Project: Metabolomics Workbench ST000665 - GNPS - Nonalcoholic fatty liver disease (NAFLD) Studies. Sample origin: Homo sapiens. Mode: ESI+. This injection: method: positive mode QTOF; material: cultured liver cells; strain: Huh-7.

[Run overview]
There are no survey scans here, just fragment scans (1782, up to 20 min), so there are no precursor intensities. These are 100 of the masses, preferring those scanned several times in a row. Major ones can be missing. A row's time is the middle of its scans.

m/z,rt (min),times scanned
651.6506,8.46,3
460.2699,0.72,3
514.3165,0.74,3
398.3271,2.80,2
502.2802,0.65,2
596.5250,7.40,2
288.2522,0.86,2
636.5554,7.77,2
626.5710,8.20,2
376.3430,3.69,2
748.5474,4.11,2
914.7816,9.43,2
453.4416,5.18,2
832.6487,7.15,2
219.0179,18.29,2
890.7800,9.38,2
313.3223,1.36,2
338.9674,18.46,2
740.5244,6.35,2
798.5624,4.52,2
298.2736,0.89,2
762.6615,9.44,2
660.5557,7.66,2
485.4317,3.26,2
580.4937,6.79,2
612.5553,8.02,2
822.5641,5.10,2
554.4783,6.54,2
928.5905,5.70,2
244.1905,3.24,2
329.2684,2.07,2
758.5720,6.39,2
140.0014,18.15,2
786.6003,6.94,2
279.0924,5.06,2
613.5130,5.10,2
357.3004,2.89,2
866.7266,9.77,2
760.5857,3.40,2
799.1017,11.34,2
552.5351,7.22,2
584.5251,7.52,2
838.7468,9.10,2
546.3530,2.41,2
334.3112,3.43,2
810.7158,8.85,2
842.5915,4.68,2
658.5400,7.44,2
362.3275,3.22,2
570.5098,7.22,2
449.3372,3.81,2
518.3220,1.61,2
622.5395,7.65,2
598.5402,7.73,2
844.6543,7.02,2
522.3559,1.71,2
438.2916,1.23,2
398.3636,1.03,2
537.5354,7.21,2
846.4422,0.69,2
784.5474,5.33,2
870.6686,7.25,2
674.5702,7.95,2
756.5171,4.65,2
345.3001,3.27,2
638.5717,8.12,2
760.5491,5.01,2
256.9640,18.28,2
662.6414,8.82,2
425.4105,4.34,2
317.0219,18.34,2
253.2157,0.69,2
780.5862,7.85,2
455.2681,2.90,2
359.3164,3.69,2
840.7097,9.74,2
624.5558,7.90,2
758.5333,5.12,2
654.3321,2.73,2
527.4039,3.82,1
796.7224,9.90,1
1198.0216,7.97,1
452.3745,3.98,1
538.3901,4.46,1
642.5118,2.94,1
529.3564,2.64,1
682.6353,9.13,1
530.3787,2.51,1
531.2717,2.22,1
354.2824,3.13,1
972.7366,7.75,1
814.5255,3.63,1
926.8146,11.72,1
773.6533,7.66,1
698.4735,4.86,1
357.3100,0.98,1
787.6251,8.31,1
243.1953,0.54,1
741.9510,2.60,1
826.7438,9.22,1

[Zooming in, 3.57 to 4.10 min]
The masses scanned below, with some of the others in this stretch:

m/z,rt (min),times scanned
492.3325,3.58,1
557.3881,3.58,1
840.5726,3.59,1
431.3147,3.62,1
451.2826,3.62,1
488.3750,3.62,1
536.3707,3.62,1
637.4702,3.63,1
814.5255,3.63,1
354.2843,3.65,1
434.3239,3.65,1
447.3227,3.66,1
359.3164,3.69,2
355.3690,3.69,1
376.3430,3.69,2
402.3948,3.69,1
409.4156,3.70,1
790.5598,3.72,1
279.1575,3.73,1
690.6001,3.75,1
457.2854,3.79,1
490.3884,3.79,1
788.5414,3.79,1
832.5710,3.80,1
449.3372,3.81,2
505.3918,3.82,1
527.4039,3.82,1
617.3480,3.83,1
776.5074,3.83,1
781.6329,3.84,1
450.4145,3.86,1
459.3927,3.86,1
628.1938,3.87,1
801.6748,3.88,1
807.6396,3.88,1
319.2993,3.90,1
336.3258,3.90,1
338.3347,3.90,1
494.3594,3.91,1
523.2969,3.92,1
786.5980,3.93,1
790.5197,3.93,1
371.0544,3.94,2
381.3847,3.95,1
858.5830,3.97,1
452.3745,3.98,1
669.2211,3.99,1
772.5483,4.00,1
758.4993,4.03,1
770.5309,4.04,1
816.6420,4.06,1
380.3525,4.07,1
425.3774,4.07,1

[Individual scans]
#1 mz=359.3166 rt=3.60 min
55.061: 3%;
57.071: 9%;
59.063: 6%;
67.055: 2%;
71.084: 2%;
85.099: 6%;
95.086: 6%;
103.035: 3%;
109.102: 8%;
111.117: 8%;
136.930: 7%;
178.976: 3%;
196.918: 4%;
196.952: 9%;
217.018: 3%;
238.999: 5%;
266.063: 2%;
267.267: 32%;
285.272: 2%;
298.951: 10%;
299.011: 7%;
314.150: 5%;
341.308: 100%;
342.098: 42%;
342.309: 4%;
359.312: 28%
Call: A weak lead: MG 18:0, C21H42O4, [M+H]+. A better scan would help confirm this. (p = 0.60).
Peaks: 341.308 = C21H41O3+ (loss of H2O) | 267.267 = C18H35O+ (loss of C3H8O3) | 111.117 = C8H15+ | 109.102 = C8H13+ | 95.086 = C7H11+ | 57.071 = C4H9+

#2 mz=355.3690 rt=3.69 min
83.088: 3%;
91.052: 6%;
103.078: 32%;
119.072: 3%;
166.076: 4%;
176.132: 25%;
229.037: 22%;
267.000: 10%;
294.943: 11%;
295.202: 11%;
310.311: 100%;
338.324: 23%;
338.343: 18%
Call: Likely formula C22H46N2O ([M+H]+, ion C22H47N2O+).

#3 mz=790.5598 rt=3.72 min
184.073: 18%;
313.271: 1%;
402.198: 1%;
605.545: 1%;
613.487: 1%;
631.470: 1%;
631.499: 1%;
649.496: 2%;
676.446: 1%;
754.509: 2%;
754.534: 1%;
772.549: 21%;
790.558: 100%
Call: Best ion formula, uncertain: C42H81NO10P+. A better scan would help confirm this. (p = 0.69).
Peaks: 790.558 = precursor | 772.549 = C42H79NO9P+ (loss of H2O) | 649.496 = C39H70O5P+ | 631.499 = C39H67O6+ | 613.487 = C39H65O5+ | 184.073 = C5H15NO4P+

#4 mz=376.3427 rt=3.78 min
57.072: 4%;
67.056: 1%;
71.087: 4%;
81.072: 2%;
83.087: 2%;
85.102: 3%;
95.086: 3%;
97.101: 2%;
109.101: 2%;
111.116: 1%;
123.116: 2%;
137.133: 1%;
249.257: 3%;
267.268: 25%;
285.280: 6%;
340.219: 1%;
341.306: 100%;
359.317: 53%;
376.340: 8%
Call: Elutes with scan 1, and the two masses fit one molecule, C21H42O4, as [M+H]+ there and [M+NH4]+ here. The ion is then C21H46NO4+.
Peaks: 376.340 = precursor | 359.317 = C21H43O4+ (loss of NH3) | 341.306 = C21H41O3+ (loss of H2O + NH3) | 285.280 = C18H37O2+ (loss of C3H9NO2) | 267.268 = C18H35O+

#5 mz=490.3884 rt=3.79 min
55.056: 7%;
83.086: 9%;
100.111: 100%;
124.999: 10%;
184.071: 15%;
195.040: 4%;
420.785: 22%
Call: Low-mass fragments fit 100.111 C6H14N+, 83.086 C6H11+.

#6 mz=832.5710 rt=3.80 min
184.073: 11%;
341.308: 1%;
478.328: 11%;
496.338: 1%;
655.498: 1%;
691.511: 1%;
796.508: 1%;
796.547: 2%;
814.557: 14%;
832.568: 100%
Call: Likely formula C44H82NO11P ([M+H]+, ion C44H83NO11P+). (p = 0.79). Likely class: Glycerophospholipids.
Peaks: 832.568 = precursor | 814.557 = C44H81NO10P+ (loss of H2O) | 796.547 = C44H79NO9P+ (loss of 2 H2O) | 691.511 = C41H72O6P+ | 478.328 = C24H49NO6P+ | 184.073 = C5H15NO4P+
Chance of each structure for C44H82NO11P [M+H]+: p-isopgf2-pc, CCCCCCCCCCCCCCCC(=O)OCC(COP(=O)([O-])OCC[N+](C)(C)C)OC(=O)CCCC=CCC1C(O)CC(O)C1C=CC(O)CCCCC (0.12) | CCCCCCCCCCCCCCCC(=O)OC(COC(=O)CCCCCCC1C(O)CC(=O)C1C=CC(O)CCCCC)COP(=O)([O-])OCC[N+](C)(C)C (0.04) | none of these (0.84)

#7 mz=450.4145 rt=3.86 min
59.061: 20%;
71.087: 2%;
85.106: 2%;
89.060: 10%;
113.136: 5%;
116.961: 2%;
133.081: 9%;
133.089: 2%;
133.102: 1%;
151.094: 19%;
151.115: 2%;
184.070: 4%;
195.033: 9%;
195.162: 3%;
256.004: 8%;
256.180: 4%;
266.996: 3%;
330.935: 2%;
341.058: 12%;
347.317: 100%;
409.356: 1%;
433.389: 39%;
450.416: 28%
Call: Best ion formula, uncertain: C25H56NO5+. (p = 0.61).
Peaks: 450.416 = precursor | 433.389 = C25H53O5+ (loss of NH3) | 347.317 = C20H43O4+ (loss of C5H13NO)

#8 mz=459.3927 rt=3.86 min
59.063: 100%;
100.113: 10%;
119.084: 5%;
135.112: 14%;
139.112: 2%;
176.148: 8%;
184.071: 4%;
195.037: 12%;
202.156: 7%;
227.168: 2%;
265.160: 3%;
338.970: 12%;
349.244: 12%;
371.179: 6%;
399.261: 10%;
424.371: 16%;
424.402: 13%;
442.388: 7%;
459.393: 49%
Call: Low-mass fragments fit 135.112 C5H15N2O2+, 100.113 C6H14N+.

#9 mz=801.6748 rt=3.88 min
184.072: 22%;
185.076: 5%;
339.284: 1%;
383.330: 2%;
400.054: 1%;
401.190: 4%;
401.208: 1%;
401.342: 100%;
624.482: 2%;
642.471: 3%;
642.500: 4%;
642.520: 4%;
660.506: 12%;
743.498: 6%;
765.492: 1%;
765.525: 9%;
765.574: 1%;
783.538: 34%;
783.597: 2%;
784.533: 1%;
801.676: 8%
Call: Best ion formula, uncertain: C54H89O4+. Another ion of the same compound would help confirm this. (p = 0.78).
Peaks: 801.676 = precursor | 401.342 = C27H45O2+

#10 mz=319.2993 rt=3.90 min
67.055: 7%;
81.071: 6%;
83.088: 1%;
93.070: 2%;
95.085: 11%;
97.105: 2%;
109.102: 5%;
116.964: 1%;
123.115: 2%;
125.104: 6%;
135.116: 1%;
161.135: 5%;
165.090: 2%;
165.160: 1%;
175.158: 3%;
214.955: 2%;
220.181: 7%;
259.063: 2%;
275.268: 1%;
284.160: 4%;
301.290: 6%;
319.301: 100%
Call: Best ion formula, uncertain: C22H39O+.

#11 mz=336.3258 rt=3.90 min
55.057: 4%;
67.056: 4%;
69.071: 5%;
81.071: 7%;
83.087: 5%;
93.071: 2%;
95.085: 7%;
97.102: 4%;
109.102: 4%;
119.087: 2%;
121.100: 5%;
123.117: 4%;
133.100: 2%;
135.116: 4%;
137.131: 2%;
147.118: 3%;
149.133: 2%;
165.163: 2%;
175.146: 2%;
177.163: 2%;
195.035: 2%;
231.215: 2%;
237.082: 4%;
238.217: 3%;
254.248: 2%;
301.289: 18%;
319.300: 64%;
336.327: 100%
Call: The ion is C22H42NO+. (p = 0.99).
Peaks: 336.327 = precursor | 319.300 = C22H39O+ (loss of NH3) | 301.289 = C22H37+ (loss of H2O + NH3) | 147.118 = C11H15+ | 135.116 = C10H15+ | 123.117 = C9H15+ | 109.102 = C8H13+ | 97.102 = C7H13+ | 95.085 = C7H11+ | 83.087 = C6H11+ | 81.071 = C6H9+ | 69.071 = C5H9+

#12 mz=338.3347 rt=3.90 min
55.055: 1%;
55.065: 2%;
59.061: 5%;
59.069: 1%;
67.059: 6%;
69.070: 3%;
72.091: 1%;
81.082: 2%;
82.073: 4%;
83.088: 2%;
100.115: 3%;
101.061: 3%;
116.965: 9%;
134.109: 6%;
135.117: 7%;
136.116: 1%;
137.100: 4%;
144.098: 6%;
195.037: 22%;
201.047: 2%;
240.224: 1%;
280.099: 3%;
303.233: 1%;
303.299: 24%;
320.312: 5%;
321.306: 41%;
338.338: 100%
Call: Losses from the precursor: H2O + NH3 to 303.299. Low-mass fragments fit 135.117 C10H15+, 101.061 C5H9O2+, 69.070 C5H9+, 59.061 C2H7N2+.

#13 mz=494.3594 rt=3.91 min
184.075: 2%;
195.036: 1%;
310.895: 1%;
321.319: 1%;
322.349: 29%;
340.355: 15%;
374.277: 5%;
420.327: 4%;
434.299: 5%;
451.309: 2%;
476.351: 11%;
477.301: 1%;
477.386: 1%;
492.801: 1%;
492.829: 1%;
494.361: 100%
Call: Probably LPE O-20:1, C25H52NO6P, as [M+H]+. (p = 0.88).
Peaks: 494.361 = precursor | 476.351 = C25H51NO5P+ (loss of H2O) | 420.327 = C22H47NO4P+ (loss of C3H6O2) | 322.349 = C22H44N+ (loss of C3H9O6P)

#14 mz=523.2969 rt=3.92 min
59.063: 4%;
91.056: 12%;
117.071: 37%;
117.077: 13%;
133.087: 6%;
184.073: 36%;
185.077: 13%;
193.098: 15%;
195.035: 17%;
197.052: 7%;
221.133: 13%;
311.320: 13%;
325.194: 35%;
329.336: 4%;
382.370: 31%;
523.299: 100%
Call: Low-mass fragments fit 133.087 C6H13O3+, 117.071 C9H9+. Possible markers: 133.087 (polyethylene glycol unit).

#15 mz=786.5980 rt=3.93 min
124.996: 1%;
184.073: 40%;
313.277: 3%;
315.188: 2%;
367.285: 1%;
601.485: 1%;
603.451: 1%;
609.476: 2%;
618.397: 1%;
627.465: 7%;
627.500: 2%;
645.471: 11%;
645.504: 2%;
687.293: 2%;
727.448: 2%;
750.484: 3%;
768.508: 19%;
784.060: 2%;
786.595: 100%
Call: Lipid: PC 36:2 (C44H84NO8P, [M+H]+).
Peaks: 786.595 = precursor | 627.465 = C35H66NO6P+• | 184.073 = C5H15NO4P+

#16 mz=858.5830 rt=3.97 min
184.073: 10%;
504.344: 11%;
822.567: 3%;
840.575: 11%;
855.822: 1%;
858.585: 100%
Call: Losses from the precursor: H2O to 840.575, 2 H2O to 822.567.

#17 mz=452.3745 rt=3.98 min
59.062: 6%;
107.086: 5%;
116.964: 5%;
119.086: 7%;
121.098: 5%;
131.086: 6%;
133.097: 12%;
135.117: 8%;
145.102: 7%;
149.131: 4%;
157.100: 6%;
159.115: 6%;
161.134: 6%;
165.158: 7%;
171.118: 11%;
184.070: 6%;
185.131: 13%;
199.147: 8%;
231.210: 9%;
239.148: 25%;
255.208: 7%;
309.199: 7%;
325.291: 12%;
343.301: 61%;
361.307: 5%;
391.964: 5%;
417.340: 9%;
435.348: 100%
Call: Losses from the precursor: NH3 to 435.348. Tentative formulas, best first: C27H50NO4+, score 0.86. Under C27H50NO4+: fragments: 435.348 C27H47O4+, 417.340 C27H45O3+, 343.301 C24H39O+, 325.291 C24H37+, 199.147 C15H19+, 171.118 C13H15+, 161.134 C12H17+, 145.102 C11H13+, 135.117 C10H15+, 131.086 C10H11+, 119.086 C9H11+, 107.086 C8H11+.

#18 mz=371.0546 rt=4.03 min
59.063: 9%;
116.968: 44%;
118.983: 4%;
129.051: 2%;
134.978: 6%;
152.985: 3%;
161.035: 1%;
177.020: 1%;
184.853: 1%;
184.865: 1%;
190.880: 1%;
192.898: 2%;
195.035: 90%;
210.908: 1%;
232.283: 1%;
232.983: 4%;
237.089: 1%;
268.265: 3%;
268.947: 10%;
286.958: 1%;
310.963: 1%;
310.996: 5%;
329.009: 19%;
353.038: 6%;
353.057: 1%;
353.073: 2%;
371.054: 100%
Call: Likely metal adduct ion. (p = 0.78)

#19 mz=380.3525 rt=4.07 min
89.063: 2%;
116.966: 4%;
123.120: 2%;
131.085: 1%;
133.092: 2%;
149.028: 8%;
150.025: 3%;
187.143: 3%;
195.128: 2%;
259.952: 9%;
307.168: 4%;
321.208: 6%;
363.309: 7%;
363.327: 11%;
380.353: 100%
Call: Best ion formula, uncertain: C24H46NO2+.

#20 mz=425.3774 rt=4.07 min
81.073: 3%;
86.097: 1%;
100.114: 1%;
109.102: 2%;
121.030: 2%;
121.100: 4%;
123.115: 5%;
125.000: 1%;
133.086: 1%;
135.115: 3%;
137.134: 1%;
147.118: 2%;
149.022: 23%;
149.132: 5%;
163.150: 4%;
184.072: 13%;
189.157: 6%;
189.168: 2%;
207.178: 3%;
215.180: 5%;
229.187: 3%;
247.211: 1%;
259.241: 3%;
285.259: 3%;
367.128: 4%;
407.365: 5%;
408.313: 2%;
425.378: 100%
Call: Low-mass fragments fit 163.150 C12H19+, 147.118 C11H15+, 109.102 C8H13+.

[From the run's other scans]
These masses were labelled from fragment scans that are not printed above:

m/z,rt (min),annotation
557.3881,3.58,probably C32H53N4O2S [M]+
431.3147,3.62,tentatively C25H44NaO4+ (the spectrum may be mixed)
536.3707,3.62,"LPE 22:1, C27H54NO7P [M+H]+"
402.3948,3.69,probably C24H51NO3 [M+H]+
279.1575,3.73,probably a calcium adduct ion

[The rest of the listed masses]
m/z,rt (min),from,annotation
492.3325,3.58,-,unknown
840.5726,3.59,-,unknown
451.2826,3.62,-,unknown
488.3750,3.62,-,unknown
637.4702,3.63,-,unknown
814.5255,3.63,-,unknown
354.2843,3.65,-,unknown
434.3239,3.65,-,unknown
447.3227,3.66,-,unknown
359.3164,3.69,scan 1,"tentatively MG 18:0, C21H42O4 [M+H]+"
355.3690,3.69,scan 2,probably C22H46N2O [M+H]+
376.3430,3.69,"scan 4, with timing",probably [M+NH4]+ of the molecule that gives 359.3164 (tentatively MG 18:0)
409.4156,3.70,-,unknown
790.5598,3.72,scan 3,tentatively C42H81NO10P+
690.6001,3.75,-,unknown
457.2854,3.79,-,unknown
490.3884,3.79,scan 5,unknown
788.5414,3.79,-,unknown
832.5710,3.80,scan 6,probably C44H82NO11P [M+H]+
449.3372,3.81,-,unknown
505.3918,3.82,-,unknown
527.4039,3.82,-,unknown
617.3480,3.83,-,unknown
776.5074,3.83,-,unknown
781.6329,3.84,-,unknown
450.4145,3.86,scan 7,tentatively C25H56NO5+
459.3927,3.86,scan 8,unknown
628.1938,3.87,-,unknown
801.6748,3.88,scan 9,tentatively C54H89O4+
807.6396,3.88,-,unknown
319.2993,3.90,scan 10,tentatively C22H39O+
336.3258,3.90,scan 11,C22H42NO+
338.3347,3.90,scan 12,unknown
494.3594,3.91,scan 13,"likely LPE O-20:1, C25H52NO6P [M+H]+"
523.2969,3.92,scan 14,unknown
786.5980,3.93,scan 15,"PC 36:2, C44H84NO8P [M+H]+"
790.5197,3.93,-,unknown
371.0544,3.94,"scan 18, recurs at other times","probably a metal adduct ion (perhaps background, or a peak's tail)"
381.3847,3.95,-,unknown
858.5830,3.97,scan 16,unknown
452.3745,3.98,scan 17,unknown
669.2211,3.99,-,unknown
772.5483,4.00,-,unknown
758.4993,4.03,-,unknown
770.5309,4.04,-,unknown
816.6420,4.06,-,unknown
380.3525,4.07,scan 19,tentatively C24H46NO2+
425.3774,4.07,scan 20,unknown

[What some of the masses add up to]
- At 3.69 min, 2 masses probably come from one molecule, tentatively MG 18:0 (C21H42O4): 359.3164 [M+H]+ and 376.3430 [M+NH4]+.